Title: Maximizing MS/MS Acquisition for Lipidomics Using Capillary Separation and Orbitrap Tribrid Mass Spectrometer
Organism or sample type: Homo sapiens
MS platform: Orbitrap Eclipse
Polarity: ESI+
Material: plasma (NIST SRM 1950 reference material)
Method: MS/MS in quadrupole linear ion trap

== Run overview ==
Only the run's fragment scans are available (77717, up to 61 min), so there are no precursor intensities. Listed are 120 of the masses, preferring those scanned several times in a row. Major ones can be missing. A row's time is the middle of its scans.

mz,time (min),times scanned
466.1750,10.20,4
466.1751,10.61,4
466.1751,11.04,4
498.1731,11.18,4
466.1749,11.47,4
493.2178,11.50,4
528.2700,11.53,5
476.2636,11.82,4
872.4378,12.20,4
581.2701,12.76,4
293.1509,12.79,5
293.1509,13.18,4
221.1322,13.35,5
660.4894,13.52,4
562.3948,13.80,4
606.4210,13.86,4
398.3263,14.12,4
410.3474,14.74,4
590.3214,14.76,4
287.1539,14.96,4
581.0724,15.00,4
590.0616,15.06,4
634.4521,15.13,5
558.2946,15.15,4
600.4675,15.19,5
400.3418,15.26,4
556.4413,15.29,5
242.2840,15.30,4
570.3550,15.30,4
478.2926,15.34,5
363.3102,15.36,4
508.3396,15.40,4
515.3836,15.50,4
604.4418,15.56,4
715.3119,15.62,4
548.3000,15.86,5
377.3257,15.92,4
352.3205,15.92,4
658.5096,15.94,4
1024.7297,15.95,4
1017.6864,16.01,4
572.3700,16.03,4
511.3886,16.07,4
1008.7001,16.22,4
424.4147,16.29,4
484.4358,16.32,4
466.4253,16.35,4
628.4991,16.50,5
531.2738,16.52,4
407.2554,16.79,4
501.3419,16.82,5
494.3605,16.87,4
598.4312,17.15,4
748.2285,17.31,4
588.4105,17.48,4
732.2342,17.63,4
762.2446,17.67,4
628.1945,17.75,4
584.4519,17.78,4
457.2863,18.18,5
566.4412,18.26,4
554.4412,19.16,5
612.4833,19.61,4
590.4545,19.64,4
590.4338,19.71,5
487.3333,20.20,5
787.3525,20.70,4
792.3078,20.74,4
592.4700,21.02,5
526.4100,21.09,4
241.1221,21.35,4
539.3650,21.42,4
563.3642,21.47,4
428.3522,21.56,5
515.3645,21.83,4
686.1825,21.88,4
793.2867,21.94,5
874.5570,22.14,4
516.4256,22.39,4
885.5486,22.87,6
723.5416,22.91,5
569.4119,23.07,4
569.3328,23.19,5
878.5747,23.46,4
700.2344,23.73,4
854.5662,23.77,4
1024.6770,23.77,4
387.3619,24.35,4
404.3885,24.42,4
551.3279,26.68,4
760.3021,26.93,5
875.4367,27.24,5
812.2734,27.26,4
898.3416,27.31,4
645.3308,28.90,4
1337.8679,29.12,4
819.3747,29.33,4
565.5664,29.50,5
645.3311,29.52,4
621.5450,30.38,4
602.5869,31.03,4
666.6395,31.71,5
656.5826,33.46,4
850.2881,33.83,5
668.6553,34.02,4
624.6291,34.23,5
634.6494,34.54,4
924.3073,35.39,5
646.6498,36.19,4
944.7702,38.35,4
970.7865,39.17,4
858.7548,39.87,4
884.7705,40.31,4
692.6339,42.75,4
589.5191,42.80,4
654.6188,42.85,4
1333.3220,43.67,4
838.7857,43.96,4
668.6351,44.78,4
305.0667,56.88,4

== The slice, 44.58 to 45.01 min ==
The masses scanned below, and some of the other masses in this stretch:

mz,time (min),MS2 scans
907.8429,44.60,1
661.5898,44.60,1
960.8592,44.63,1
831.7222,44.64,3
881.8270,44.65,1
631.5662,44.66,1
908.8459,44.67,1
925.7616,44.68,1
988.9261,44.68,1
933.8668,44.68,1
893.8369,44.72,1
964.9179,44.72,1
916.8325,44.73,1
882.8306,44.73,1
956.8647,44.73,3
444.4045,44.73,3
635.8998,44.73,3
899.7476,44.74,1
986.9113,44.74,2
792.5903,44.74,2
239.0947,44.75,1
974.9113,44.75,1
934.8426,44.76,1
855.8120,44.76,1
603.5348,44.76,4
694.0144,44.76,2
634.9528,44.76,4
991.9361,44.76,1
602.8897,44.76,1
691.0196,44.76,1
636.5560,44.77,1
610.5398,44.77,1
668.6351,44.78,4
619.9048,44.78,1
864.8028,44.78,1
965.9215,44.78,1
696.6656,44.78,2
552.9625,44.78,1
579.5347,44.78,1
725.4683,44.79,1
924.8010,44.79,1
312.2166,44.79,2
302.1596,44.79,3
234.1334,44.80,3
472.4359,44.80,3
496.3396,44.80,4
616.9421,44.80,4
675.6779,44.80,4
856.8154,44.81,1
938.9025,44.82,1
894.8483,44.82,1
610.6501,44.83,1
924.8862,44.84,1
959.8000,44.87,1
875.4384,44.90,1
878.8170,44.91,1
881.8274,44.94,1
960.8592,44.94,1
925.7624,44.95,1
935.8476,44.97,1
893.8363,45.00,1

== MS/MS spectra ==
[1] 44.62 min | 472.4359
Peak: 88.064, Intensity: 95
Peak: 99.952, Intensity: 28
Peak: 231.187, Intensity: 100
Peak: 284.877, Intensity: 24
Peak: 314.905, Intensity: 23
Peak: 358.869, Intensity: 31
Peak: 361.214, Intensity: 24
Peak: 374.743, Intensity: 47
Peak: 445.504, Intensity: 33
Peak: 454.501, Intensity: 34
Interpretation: Tentative composition C28H58NO4+. Much of the strong signal is not assigned to this ion.

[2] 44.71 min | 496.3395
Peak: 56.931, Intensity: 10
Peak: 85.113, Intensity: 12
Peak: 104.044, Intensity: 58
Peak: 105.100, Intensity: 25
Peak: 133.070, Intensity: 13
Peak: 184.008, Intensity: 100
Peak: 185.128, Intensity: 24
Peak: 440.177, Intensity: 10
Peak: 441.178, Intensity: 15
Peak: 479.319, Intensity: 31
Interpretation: Tentative composition C24H51NO7P+. This scan alone may not settle the call. Much of the strong signal is not assigned to this ion.

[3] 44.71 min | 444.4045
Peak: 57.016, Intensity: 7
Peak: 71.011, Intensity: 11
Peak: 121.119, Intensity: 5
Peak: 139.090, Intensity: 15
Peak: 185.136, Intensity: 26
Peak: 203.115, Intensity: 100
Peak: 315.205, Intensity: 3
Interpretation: Composition C26H54NO4+; not identified further. This scan alone may not settle the call.

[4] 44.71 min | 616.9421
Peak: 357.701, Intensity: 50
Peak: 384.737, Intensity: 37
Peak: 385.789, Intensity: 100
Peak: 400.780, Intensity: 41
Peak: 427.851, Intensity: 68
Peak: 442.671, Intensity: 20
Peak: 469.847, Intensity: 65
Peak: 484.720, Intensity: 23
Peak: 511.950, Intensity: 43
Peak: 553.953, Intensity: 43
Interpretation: Likely inorganic or metal-containing ion. (p = 0.65)

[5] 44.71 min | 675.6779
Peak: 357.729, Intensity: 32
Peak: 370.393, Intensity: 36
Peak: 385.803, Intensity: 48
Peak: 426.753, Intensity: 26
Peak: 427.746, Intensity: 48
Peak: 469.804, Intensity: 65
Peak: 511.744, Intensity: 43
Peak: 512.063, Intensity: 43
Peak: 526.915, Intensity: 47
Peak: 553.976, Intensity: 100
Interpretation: Likely inorganic or metal-containing ion. (p = 0.65)

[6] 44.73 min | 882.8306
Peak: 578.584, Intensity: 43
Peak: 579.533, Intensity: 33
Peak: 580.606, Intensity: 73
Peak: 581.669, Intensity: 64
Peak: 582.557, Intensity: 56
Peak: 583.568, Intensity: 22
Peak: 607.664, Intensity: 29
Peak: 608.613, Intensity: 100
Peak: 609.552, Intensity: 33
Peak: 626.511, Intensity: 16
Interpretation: No confident formula. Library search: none.

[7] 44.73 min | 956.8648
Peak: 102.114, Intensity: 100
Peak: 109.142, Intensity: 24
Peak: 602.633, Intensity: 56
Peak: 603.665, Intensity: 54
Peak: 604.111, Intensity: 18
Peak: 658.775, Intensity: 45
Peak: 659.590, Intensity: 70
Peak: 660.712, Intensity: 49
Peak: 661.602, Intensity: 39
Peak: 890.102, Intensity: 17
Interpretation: Composition C61H114NO6+; not identified further.

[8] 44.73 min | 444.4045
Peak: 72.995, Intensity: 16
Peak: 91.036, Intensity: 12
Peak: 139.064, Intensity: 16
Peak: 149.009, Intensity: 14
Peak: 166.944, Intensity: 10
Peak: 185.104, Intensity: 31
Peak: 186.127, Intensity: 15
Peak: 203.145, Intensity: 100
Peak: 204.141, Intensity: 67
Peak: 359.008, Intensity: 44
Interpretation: Tentative composition C26H54NO4+.

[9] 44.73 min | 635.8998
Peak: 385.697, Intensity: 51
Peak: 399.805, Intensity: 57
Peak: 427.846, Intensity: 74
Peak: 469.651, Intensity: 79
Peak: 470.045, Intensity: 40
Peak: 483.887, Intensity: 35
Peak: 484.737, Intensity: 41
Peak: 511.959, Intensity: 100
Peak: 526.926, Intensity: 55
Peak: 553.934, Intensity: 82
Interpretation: Likely inorganic or metal-containing ion. (p = 0.65)

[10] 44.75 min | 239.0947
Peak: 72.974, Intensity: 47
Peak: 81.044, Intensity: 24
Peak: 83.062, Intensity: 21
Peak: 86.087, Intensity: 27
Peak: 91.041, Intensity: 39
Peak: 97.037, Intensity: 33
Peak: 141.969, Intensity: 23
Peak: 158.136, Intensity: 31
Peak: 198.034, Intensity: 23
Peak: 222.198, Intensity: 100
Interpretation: No confident formula. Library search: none.

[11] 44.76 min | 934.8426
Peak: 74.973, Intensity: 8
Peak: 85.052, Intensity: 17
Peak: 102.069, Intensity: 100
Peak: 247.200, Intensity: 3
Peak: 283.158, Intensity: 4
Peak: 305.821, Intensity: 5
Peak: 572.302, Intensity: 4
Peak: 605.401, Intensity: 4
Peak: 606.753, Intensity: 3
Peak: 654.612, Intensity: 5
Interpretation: Tentative composition C58H112NO7+. Another ion of the same compound would help confirm this. Much of the strong signal is not assigned to this ion.

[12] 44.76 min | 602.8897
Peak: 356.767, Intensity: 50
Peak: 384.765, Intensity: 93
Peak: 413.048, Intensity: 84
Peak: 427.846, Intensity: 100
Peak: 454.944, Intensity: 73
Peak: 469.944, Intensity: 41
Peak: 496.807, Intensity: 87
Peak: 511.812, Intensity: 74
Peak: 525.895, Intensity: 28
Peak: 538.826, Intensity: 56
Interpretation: Likely inorganic or metal-containing ion. (p = 0.65)

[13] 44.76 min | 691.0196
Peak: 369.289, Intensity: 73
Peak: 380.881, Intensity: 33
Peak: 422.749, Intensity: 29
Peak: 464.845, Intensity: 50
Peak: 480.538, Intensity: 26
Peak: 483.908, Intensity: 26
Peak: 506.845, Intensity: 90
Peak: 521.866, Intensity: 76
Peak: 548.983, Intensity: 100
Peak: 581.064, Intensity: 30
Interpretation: Likely inorganic or metal-containing ion. (p = 0.65)

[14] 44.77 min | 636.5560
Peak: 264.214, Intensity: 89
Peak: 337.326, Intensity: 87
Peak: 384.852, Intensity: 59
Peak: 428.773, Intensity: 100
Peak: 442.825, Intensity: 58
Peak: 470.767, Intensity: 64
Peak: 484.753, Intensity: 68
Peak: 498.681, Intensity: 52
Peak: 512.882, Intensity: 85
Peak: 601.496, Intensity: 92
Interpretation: Likely inorganic or metal-containing ion. (p = 0.65)

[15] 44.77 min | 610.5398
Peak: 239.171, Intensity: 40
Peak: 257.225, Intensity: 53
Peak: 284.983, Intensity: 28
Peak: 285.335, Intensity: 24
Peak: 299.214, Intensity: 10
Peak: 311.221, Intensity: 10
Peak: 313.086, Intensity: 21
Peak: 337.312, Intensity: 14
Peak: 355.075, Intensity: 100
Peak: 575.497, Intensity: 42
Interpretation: Tentative composition C37H72NO5+.

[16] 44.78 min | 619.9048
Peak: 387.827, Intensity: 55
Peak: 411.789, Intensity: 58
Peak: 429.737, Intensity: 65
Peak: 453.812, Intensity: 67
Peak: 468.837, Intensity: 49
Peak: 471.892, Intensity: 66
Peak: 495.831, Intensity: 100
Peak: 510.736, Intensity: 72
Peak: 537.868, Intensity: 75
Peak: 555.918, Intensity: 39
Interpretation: Likely inorganic or metal-containing ion. (p = 0.65)

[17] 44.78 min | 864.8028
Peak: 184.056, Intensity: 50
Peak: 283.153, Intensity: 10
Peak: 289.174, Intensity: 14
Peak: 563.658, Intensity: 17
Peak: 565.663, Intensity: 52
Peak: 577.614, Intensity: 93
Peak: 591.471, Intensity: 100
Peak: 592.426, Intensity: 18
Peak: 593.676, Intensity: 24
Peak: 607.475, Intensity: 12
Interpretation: Tentative composition C54H106NO6+. Much of the strong signal is not assigned to this ion.

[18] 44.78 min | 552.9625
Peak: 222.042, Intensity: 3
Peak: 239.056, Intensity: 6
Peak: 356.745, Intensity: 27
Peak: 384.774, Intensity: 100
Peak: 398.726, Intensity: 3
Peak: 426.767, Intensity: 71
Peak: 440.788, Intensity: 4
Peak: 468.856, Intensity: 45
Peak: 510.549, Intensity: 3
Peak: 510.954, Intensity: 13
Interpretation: Likely inorganic or metal-containing ion. (p = 0.65)

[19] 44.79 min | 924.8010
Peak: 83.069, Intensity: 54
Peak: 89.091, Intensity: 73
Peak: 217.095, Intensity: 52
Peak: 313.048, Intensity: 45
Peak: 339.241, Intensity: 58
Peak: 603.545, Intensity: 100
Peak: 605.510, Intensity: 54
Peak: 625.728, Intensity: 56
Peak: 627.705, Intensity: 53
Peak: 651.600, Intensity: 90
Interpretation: Composition C59H106NO6+; not identified further.

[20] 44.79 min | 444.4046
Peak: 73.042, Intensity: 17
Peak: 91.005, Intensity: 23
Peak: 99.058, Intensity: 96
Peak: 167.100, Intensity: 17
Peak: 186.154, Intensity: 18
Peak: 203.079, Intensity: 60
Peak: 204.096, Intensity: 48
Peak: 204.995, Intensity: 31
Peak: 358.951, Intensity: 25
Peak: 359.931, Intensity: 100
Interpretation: Composition C26H54NO4+; not identified further. This scan alone may not settle the call. Much of the strong signal is not assigned to this ion.

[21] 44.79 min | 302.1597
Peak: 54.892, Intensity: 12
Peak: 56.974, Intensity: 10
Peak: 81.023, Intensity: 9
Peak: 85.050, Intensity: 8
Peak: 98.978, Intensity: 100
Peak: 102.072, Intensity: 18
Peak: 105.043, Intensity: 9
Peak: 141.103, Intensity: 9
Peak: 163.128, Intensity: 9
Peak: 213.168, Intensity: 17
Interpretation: Composition C14H24NO6+; not identified further. This scan alone may not settle the call. Much of the strong signal is not assigned to this ion.

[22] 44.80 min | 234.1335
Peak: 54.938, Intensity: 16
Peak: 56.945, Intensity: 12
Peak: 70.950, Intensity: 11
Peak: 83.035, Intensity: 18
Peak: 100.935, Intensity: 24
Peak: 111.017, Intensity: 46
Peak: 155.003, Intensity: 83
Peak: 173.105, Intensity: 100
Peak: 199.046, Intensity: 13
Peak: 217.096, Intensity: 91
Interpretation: Tentative composition C10H20NO5+.

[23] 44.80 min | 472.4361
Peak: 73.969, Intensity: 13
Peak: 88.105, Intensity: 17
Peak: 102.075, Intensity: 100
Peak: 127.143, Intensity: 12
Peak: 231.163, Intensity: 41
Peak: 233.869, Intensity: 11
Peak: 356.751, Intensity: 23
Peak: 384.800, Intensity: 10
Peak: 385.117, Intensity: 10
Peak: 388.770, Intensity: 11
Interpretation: Tentative composition C28H58NO4+.

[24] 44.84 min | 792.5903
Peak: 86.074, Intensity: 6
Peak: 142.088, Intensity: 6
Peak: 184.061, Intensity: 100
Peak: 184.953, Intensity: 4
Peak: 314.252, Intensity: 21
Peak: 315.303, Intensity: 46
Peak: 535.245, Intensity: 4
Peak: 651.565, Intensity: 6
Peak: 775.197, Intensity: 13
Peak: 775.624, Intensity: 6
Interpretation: Tentative composition C46H83NO7P+.

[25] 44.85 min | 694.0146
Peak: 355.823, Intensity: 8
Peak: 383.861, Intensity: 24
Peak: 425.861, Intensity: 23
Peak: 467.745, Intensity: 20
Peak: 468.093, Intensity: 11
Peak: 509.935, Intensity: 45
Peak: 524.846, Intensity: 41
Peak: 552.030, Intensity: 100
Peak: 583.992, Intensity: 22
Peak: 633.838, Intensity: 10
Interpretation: Likely inorganic or metal-containing ion. (p = 0.65)

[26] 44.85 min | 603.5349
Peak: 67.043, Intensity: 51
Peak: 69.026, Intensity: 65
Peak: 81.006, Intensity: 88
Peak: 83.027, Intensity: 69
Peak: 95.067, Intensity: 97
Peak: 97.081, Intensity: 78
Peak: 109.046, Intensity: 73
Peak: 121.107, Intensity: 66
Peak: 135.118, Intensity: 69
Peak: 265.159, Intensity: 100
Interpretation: Tentative composition C39H71O4+.

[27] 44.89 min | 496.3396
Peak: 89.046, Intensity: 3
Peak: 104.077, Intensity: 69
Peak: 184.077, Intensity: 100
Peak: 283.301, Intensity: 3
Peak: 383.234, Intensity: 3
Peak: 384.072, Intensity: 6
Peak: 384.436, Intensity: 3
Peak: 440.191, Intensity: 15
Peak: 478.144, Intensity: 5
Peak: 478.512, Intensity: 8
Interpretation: Tentative composition C24H51NO7P+.

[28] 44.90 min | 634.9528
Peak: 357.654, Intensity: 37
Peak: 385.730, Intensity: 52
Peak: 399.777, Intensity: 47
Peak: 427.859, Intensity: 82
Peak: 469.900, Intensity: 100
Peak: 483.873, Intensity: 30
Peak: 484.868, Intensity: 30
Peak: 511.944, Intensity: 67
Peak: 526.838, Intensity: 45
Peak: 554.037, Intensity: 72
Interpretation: Likely inorganic or metal-containing ion. (p = 0.65)

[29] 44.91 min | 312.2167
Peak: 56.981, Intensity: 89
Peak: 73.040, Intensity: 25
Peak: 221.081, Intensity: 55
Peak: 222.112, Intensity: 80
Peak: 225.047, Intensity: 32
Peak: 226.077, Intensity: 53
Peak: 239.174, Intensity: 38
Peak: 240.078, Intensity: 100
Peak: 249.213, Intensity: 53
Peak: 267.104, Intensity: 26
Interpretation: Tentative composition C17H30NO4+. Much of the strong signal is not assigned to this ion.

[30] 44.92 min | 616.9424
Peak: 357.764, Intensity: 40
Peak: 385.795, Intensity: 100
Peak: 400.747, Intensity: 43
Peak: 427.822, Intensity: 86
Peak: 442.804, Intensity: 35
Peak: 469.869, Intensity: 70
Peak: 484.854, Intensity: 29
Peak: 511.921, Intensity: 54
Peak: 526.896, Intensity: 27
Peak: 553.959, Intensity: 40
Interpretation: Likely inorganic or metal-containing ion. (p = 0.65)

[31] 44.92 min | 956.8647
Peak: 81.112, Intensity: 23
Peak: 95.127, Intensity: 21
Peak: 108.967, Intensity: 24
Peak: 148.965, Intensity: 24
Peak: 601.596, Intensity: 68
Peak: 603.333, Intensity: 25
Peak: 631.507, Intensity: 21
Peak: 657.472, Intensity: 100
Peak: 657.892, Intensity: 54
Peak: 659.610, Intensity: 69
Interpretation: Tentative composition C61H114NO6+. Much of the strong signal is not assigned to this ion.

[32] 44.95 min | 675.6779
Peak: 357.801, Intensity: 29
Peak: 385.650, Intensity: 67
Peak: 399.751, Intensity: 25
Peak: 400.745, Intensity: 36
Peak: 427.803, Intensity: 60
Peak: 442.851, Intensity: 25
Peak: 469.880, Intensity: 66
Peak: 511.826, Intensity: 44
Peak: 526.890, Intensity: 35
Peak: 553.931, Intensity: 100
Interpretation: Likely inorganic or metal-containing ion. (p = 0.65)

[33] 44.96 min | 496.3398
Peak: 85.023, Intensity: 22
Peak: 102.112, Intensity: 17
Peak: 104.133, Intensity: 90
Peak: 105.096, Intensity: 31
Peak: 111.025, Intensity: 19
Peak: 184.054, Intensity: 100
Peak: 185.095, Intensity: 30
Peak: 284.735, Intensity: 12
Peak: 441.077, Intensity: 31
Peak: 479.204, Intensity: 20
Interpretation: Tentative composition C24H51NO7P+. This scan alone may not settle the call. Much of the strong signal is not assigned to this ion.

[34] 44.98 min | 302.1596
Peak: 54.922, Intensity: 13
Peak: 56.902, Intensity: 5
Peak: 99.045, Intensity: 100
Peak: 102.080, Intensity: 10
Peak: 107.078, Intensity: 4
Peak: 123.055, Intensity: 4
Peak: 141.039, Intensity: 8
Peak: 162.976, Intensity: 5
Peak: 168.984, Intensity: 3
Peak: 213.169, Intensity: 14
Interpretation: Composition C14H24NO6+; not identified further. This scan alone may not settle the call.

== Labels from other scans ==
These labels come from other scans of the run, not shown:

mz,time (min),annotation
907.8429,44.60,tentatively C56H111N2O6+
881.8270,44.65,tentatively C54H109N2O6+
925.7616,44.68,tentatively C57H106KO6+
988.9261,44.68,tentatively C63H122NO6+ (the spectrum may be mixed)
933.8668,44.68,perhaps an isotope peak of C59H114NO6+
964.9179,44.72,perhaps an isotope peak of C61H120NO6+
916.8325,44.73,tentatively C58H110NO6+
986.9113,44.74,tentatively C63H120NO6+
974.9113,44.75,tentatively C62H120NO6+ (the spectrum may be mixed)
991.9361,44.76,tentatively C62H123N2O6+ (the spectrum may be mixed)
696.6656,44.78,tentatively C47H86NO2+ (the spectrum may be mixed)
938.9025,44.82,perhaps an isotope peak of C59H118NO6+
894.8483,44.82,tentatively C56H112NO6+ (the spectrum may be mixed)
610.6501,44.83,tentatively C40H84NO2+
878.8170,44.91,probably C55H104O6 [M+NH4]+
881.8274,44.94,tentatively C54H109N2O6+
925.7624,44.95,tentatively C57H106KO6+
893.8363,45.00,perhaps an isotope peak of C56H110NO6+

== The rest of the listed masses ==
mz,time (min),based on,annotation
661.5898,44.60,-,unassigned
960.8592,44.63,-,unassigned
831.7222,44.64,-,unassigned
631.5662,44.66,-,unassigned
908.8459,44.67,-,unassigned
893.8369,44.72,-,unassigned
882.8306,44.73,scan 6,unassigned
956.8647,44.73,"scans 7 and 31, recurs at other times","probably C61H114NO6+ (perhaps background, or a peak's tail)"
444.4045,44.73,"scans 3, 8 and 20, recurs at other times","probably C26H54NO4+ (perhaps background, or a peak's tail)"
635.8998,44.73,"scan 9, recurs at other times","probably an inorganic or metal-containing ion (perhaps background, or a peak's tail)"
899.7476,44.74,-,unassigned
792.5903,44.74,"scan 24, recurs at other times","tentatively C46H83NO7P+ (perhaps background, or a peak's tail)"
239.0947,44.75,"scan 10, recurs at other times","unassigned (perhaps background, or a peak's tail)"
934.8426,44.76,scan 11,tentatively C58H112NO7+ (the spectrum may be mixed)
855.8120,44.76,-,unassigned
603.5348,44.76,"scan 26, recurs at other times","tentatively C39H71O4+ (perhaps background, or a peak's tail)"
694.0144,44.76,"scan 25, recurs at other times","probably an inorganic or metal-containing ion (perhaps background, or a peak's tail)"
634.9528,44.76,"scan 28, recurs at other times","probably an inorganic or metal-containing ion (perhaps background, or a peak's tail)"
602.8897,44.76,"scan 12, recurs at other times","probably an inorganic or metal-containing ion (perhaps background, or a peak's tail)"
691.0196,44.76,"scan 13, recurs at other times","probably an inorganic or metal-containing ion (perhaps background, or a peak's tail)"
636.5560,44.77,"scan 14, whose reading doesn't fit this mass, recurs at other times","unassigned (perhaps background, or a peak's tail)"
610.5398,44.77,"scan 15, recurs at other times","tentatively C37H72NO5+ (perhaps background, or a peak's tail)"
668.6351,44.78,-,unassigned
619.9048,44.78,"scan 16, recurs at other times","probably an inorganic or metal-containing ion (perhaps background, or a peak's tail)"
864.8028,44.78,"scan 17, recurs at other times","tentatively C54H106NO6+ (the spectrum may be mixed) (perhaps background, or a peak's tail)"
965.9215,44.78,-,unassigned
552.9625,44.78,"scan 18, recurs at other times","probably an inorganic or metal-containing ion (perhaps background, or a peak's tail)"
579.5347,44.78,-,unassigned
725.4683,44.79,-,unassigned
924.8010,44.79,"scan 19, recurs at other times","probably C59H106NO6+ (perhaps background, or a peak's tail)"
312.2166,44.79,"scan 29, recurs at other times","tentatively C17H30NO4+ (the spectrum may be mixed) (perhaps background, or a peak's tail)"
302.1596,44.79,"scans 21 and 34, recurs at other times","probably C14H24NO6+ (the spectrum may be mixed) (perhaps background, or a peak's tail)"
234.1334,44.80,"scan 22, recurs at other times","tentatively C10H20NO5+ (perhaps background, or a peak's tail)"
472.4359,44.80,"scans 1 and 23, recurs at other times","tentatively C28H58NO4+ (the spectrum may be mixed) (perhaps background, or a peak's tail)"
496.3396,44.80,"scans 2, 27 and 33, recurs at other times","tentatively C24H51NO7P+ (the spectrum may be mixed) (perhaps background, or a peak's tail)"
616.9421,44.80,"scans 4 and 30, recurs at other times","probably an inorganic or metal-containing ion (perhaps background, or a peak's tail)"
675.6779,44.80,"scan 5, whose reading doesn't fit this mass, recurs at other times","unassigned (perhaps background, or a peak's tail)"
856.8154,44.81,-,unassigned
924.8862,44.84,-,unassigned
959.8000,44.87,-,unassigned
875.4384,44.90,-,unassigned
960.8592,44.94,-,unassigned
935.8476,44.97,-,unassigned